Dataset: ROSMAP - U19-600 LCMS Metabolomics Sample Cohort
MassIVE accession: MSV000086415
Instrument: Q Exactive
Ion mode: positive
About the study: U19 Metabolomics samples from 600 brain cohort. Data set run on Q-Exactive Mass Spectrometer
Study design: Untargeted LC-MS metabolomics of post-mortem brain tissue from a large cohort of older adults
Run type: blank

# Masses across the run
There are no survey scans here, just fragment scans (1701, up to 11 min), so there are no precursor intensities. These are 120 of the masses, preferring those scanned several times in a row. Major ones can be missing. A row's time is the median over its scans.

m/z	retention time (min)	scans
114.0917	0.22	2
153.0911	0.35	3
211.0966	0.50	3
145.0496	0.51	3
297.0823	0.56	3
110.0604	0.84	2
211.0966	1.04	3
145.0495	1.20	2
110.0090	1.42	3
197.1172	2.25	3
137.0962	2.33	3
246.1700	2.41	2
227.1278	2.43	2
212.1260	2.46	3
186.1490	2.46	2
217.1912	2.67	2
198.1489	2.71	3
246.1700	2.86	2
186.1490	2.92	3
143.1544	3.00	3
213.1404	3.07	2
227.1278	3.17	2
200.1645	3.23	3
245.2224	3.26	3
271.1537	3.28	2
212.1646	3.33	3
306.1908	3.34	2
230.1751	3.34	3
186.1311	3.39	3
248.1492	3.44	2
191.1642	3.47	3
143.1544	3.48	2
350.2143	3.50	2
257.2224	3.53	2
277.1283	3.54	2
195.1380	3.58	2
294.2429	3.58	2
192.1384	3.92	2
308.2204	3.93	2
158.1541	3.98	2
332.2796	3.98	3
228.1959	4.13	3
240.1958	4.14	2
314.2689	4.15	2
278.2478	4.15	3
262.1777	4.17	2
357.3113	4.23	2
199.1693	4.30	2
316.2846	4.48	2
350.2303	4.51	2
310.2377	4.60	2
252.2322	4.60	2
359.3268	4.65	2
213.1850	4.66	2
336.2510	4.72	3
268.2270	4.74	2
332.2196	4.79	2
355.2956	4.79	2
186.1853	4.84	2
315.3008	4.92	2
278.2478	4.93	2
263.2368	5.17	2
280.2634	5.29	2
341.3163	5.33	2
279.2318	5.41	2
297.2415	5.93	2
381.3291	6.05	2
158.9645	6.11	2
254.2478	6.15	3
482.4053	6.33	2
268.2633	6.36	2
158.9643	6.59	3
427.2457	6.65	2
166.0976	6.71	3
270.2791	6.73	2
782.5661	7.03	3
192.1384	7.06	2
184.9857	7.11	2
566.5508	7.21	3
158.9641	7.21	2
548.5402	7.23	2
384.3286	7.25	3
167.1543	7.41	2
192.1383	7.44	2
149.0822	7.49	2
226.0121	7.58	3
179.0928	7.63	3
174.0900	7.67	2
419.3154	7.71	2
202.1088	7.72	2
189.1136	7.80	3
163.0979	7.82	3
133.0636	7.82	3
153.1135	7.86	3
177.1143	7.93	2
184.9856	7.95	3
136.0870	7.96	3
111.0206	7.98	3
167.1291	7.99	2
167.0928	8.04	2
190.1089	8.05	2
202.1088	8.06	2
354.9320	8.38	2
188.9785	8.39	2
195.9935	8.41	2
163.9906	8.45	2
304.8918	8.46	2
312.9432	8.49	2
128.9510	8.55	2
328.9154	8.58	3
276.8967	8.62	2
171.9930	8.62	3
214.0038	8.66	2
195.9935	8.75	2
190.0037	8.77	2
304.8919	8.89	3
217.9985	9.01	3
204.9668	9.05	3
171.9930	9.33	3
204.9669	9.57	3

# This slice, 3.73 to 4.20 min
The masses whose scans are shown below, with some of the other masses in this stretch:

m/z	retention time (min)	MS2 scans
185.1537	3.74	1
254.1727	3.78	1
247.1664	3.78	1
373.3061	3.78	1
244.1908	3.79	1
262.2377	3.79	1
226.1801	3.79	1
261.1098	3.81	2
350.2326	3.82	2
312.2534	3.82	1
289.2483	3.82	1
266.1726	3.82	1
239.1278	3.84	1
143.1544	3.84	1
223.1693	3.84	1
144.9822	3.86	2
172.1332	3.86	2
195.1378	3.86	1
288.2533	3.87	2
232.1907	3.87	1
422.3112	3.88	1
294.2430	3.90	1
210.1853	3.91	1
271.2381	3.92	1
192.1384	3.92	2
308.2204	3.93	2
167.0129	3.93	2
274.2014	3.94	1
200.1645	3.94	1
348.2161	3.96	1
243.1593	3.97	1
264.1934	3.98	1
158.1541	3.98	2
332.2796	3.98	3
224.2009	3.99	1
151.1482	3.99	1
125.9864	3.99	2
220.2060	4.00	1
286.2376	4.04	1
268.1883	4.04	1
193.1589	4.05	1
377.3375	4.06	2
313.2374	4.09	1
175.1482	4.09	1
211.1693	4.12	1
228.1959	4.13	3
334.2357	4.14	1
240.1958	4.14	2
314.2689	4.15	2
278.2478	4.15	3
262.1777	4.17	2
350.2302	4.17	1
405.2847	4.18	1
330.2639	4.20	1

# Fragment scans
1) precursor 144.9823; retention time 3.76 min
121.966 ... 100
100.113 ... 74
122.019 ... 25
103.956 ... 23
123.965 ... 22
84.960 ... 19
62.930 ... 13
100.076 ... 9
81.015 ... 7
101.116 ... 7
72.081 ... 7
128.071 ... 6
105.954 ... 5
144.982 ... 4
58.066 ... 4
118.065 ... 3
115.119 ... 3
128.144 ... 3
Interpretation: Reads as inorganic or metal-containing ion.

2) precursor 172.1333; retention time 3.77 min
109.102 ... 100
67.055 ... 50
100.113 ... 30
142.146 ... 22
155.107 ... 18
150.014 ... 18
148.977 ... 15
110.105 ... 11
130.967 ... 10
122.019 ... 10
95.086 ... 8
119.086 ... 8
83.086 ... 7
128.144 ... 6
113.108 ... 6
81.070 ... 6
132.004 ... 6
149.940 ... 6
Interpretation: Ion formula C9H18NO2+; adduct and structure open.
Assigned peaks:
67.055 C5H7+
81.070 C6H9+ loss of C3H9NO2
83.086 C6H11+ loss of C3H7NO2
95.086 C7H11+ loss of C2H7NO2
109.102 C8H13+ loss of CH5NO2
119.086 C9H11+ loss of 2 H2O + NH3
155.107 C9H15O2+ loss of NH3

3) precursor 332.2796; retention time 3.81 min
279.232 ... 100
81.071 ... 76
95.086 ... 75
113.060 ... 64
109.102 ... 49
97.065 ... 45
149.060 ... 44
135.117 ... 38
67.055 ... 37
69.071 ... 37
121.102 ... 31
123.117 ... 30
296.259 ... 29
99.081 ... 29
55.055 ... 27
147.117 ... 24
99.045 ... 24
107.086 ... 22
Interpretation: Ion formula C18H38NO4+; adduct and structure open.
Assigned peaks:
55.055 C4H7+
67.055 C5H7+
69.071 C5H9+
81.071 C6H9+
95.086 C7H11+
97.065 C6H9O+
99.045 C5H7O2+
99.081 C6H11O+
107.086 C8H11+
109.102 C8H13+
113.060 C6H9O2+
121.102 C9H13+
123.117 C9H15+
135.117 C10H15+
147.117 C11H15+
279.232 C18H31O2+ loss of 2 H2O + NH3
296.259 C18H34NO2+ loss of 2 H2O

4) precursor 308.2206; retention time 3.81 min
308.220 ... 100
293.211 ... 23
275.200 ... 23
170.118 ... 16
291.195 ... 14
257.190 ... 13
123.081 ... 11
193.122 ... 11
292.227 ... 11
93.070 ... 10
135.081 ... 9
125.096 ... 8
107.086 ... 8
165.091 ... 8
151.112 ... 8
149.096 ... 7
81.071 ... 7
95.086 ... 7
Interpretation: Neutral losses: NH3 to 291.195. Low-mass fragments fit 170.118 C9H16NO2+, 149.096 C10H13O+, 135.081 C9H11O+, 125.096 C8H13O+, 123.081 C8H11O+, 107.086 C8H11+, 95.086 C7H11+, 93.070 C7H9+, 81.071 C6H9+. No formula scored well. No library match.

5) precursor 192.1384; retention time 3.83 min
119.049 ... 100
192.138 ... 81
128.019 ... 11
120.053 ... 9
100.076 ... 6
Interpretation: Ion formula C12H18NO+; adduct and structure open.
Assigned peaks:
100.076 C5H10NO+ loss of C7H8
119.049 C8H7O+ loss of C4H11N
192.138 precursor

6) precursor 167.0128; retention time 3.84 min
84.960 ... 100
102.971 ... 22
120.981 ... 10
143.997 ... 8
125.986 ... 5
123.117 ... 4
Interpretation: Reads as inorganic or metal-containing ion.

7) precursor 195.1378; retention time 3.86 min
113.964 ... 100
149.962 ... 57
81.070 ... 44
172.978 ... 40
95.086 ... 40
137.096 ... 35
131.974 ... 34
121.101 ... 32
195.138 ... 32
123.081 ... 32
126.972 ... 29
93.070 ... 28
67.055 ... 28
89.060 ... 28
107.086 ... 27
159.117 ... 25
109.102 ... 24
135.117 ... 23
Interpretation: Ion C12H19O2+, likely [M+H]+ of C12H18O2; structure open.
Assigned peaks:
67.055 C5H7+
81.070 C6H9+
93.070 C7H9+
95.086 C7H11+
107.086 C8H11+ loss of C4H8O2
109.102 C8H13+ loss of C4H6O2
121.101 C9H13+ loss of C3H6O2
123.081 C8H11O+ loss of C4H8O
135.117 C10H15+ loss of C2H4O2
137.096 C9H13O+ loss of C3H6O
159.117 C12H15+ loss of 2 H2O
195.138 precursor

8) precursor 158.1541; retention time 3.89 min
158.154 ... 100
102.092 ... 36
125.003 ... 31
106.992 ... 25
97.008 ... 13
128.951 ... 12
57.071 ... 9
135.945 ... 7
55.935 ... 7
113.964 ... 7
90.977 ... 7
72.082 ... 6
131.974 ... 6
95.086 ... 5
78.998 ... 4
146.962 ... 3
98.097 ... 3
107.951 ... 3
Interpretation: Ion formula C9H20NO+; adduct and structure open.

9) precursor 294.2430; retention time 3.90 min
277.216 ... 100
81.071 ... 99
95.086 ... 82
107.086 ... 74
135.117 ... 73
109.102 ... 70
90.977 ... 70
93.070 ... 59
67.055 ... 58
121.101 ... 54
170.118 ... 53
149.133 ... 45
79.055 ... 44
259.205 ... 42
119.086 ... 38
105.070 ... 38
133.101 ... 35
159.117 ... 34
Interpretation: A weak lead: FA 18:3;O amide, C18H31NO2, [M+H]+.
Assigned peaks:
67.055 C5H7+
79.055 C6H7+
81.071 C6H9+
93.070 C7H9+
95.086 C7H11+
105.070 C8H9+
107.086 C8H11+
109.102 C8H13+
119.086 C9H11+
121.101 C9H13+
133.101 C10H13+
135.117 C10H15+
149.133 C11H17+
159.117 C12H15+
170.118 C9H16NO2+
259.205 C18H27O+ loss of H2O + NH3
277.216 C18H29O2+ loss of NH3

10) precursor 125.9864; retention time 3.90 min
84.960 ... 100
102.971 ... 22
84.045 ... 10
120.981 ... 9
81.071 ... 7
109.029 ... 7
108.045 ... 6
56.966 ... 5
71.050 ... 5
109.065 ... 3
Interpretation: Probably not a sample metabolite as such: calcium adduct ion, CaC3H4NO2+.

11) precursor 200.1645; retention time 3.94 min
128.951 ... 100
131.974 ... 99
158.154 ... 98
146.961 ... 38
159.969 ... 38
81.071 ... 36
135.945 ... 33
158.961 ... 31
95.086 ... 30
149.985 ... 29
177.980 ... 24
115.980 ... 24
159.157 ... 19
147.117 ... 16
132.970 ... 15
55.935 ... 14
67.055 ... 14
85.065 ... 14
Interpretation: Ion formula probably C11H22NO2+. Some main peaks are unassigned, so the spectrum may be mixed.

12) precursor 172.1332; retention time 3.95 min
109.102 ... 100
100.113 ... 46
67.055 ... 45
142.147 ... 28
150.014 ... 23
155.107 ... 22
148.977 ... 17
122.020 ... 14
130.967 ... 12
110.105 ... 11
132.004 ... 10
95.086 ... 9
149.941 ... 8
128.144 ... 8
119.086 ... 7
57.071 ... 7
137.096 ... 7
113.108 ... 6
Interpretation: Ion formula C9H18NO2+; adduct and structure open.
Assigned peaks:
57.071 C4H9+
67.055 C5H7+
95.086 C7H11+ loss of C2H7NO2
109.102 C8H13+ loss of CH5NO2
119.086 C9H11+ loss of 2 H2O + NH3
137.096 C9H13O+ loss of H2O + NH3
155.107 C9H15O2+ loss of NH3

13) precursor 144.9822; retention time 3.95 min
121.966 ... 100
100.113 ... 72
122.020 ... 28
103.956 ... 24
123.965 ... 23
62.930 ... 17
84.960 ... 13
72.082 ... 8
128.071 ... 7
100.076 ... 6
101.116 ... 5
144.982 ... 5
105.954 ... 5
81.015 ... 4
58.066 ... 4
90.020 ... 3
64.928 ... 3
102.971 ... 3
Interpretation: Reads as inorganic or metal-containing ion. This scan alone may not settle the call.

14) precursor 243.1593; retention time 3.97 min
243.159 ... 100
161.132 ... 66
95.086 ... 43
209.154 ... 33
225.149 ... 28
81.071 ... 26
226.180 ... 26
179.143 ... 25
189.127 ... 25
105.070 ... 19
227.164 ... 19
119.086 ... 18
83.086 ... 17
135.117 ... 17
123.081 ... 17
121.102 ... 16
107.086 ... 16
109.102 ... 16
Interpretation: Ion formula C13H23O4+; adduct and structure open.
Assigned peaks:
81.071 C6H9+
83.086 C6H11+
95.086 C7H11+
105.070 C8H9+
107.086 C8H11+
109.102 C8H13+
119.086 C9H11+
121.102 C9H13+
123.081 C8H11O+
135.117 C10H15+
161.132 C12H17+
179.143 C12H19O+ loss of CH2O2 + H2O
189.127 C13H17O+ loss of 3 H2O
225.149 C13H21O3+ loss of H2O
243.159 precursor

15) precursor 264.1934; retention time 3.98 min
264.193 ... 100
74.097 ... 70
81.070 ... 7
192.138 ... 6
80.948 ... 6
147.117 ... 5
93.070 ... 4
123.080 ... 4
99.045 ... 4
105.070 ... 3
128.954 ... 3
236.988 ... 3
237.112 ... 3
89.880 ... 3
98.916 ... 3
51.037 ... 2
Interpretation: Ion formula probably C12H22N7+. This ion alone may not settle the call.
Assigned peaks:
74.097 C4H12N+
81.070 C6H9+
93.070 C7H9+
264.193 precursor

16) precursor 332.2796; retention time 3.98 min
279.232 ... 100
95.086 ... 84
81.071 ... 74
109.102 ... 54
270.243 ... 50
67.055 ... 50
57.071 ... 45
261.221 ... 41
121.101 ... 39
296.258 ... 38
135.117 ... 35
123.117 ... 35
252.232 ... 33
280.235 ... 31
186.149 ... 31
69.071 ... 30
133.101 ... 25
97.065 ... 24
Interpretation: Ion formula probably C18H38NO4+.
Assigned peaks:
57.071 C4H9+
67.055 C5H7+
69.071 C5H9+
81.071 C6H9+
95.086 C7H11+
97.065 C6H9O+
109.102 C8H13+
121.101 C9H13+
123.117 C9H15+
133.101 C10H13+
135.117 C10H15+
186.149 C10H20NO2+
252.232 C16H30NO+
261.221 C18H29O+
270.243 C16H32NO2+ loss of C2H6O2
279.232 C18H31O2+ loss of 2 H2O + NH3

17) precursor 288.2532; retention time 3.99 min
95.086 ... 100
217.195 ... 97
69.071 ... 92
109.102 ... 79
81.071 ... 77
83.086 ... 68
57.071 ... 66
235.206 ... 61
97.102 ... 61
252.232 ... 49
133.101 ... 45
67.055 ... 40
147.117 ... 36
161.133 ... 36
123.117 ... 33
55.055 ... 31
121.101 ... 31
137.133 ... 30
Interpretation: Ion formula C16H34NO3+; adduct and structure open.
Assigned peaks:
55.055 C4H7+
57.071 C4H9+
67.055 C5H7+
69.071 C5H9+
81.071 C6H9+
83.086 C6H11+
95.086 C7H11+
97.102 C7H13+
109.102 C8H13+
121.101 C9H13+
123.117 C9H15+
133.101 C10H13+
137.133 C10H17+
147.117 C11H15+
217.195 C16H25+
235.206 C16H27O+ loss of 2 H2O + NH3
252.232 C16H30NO+ loss of 2 H2O

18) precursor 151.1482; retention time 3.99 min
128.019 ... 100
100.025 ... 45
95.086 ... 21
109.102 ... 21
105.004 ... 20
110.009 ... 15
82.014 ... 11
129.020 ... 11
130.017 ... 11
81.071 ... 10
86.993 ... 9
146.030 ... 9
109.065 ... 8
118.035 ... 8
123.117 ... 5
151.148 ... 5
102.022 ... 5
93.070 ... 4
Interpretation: Ion formula C11H19+; adduct and structure open. Some main peaks are unassigned, so the spectrum may be mixed.

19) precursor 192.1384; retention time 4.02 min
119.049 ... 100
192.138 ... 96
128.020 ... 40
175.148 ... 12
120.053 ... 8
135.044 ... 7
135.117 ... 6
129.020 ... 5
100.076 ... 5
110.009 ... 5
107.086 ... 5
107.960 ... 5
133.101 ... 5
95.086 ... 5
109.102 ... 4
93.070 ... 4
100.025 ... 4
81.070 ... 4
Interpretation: Ion formula C12H18NO+; adduct and structure open.
Assigned peaks:
95.086 C7H11+ loss of C5H7NO
100.076 C5H10NO+ loss of C7H8
107.086 C8H11+ loss of C4H7NO
109.102 C8H13+ loss of C4H5NO
119.049 C8H7O+ loss of C4H11N
133.101 C10H13+ loss of C2H5NO
135.117 C10H15+ loss of C2H3NO
192.138 precursor

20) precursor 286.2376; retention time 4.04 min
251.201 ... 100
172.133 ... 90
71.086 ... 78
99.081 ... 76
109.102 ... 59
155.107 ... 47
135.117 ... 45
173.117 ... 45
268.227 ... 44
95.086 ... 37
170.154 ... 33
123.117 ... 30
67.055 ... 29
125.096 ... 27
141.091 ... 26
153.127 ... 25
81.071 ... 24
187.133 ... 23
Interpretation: Ion formula C16H32NO3+; adduct and structure open.
Assigned peaks:
67.055 C5H7+
71.086 C5H11+
81.071 C6H9+
95.086 C7H11+
99.081 C6H11O+
109.102 C8H13+
123.117 C9H15+
125.096 C8H13O+
135.117 C10H15+
141.091 C8H13O2+
153.127 C10H17O+
155.107 C9H15O2+
170.154 C10H20NO+
172.133 C9H18NO2+
173.117 C9H17O3+
187.133 C10H19O3+ loss of C6H13N
251.201 C16H27O2+ loss of H2O + NH3
268.227 C16H30NO2+ loss of H2O

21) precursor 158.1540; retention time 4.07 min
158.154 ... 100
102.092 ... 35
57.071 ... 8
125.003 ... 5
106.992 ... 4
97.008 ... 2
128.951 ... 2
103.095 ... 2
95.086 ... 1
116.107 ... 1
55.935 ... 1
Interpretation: Ion formula C9H20NO+; adduct and structure open.
Assigned peaks:
57.071 C4H9+
102.092 C5H12NO+ loss of C4H8
158.154 precursor

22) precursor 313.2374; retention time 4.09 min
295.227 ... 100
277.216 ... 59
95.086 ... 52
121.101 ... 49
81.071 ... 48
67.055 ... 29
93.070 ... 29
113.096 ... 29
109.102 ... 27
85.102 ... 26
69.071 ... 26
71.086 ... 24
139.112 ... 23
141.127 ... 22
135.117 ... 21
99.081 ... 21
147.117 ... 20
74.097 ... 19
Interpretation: Ion formula C18H33O4+; adduct and structure open.
Chance of each structure for C18H32O4 [M+H]+:
10,12-dioxooctadecanoic acid, CCCCCCC(=O)CC(=O)CCCCCCCCC(=O)O 0.13
not listed 0.87
Assigned peaks:
67.055 C5H7+
69.071 C5H9+
71.086 C5H11+
81.071 C6H9+
85.102 C6H13+
93.070 C7H9+
95.086 C7H11+
99.081 C6H11O+
109.102 C8H13+
113.096 C7H13O+
121.101 C9H13+
135.117 C10H15+
139.112 C9H15O+
141.127 C9H17O+
147.117 C11H15+
277.216 C18H29O2+ loss of 2 H2O
295.227 C18H31O3+ loss of H2O

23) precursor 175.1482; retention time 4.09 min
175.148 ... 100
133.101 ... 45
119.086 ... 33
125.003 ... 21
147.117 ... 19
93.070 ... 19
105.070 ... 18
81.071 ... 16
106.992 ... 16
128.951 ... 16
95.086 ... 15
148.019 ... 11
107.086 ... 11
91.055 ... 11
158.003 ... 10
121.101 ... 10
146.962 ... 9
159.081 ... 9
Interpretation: Ion formula C13H19+; adduct and structure open. May be an in-source fragment.
Assigned peaks:
81.071 C6H9+ loss of C7H10
91.055 C7H7+ loss of C6H12
93.070 C7H9+ loss of C6H10
95.086 C7H11+ loss of C6H8
105.070 C8H9+ loss of C5H10
107.086 C8H11+ loss of C5H8
119.086 C9H11+ loss of C4H8
121.101 C9H13+ loss of C4H6
133.101 C10H13+ loss of C3H6
147.117 C11H15+ loss of C2H4
175.148 precursor

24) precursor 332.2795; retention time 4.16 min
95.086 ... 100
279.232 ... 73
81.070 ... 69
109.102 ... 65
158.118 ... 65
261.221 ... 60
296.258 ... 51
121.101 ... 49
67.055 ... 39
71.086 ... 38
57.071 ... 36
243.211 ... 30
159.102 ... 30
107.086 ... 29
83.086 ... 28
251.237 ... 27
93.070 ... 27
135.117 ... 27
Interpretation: Ion formula C18H38NO4+; adduct and structure open.
Assigned peaks:
57.071 C4H9+
67.055 C5H7+
71.086 C5H11+
81.070 C6H9+
83.086 C6H11+
93.070 C7H9+
95.086 C7H11+
107.086 C8H11+
109.102 C8H13+
121.101 C9H13+
135.117 C10H15+
158.118 C8H16NO2+
159.102 C8H15O3+
243.211 C18H27+
251.237 C17H31O+
261.221 C18H29O+
279.232 C18H31O2+ loss of 2 H2O + NH3
296.258 C18H34NO2+ loss of 2 H2O

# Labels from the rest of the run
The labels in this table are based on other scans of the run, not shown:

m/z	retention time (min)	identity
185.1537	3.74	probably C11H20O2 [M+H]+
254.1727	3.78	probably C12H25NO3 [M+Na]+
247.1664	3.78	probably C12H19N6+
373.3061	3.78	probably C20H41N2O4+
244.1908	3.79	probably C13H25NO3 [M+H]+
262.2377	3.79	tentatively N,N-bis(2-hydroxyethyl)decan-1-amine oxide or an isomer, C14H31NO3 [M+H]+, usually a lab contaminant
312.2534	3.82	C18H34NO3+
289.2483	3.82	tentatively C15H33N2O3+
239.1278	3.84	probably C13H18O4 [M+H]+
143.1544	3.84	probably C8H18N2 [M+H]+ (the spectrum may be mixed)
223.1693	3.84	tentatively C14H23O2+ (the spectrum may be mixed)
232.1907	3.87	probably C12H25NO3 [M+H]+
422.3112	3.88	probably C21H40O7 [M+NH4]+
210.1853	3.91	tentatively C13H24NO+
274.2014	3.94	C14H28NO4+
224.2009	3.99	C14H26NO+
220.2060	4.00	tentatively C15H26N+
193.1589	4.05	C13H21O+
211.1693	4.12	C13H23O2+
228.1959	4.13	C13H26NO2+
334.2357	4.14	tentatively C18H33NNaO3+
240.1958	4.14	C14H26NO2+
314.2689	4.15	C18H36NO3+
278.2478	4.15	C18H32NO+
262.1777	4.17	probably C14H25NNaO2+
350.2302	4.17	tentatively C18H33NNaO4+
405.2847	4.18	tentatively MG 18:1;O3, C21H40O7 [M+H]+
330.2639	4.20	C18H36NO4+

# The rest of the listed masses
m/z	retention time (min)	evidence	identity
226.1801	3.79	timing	probably [M+H-H2O]+ of the molecule that gives 244.1908 (C13H25NO3)
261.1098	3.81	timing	probably [M+Na]+ of the molecule that gives 239.1278 (C13H18O4)
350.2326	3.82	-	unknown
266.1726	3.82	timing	probably [M+Na]+ of the molecule that gives 244.1908 (C13H25NO3)
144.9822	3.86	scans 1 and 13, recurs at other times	probably an inorganic or metal-containing ion (perhaps background, or a peak's tail)
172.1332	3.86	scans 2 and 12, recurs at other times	C9H18NO2+ (perhaps background, or a peak's tail)
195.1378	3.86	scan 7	probably C12H18O2 [M+H]+
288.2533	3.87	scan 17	C16H34NO3+
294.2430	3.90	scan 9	tentatively FA 18:3;O amide, C18H31NO2 [M+H]+
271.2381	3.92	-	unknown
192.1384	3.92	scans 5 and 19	C12H18NO+
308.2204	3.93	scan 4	unknown
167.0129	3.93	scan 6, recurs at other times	probably an inorganic or metal-containing ion (perhaps background, or a peak's tail)
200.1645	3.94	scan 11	tentatively C11H22NO2+ (the spectrum may be mixed)
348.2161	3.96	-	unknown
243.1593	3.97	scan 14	C13H23O4+
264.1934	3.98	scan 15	tentatively C12H22N7+
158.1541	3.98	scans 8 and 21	probably C9H20NO+
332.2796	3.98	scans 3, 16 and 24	C18H38NO4+
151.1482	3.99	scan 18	probably C11H19+ (the spectrum may be mixed)
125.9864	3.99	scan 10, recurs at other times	probably a calcium adduct ion (perhaps background, or a peak's tail)
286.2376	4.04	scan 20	C16H32NO3+
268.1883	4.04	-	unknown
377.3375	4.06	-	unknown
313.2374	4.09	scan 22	C18H33O4+
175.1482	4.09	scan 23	C13H19+

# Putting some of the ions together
- At 3.79 min, 3 masses probably come from one molecule, C13H25NO3: 244.1908 [M+H]+, 266.1726 [M+Na]+ and 226.1801 [M+H-H2O]+.
- At 3.84 min, 2 masses probably come from one molecule, C13H18O4: 239.1278 [M+H]+ and 261.1098 [M+Na]+.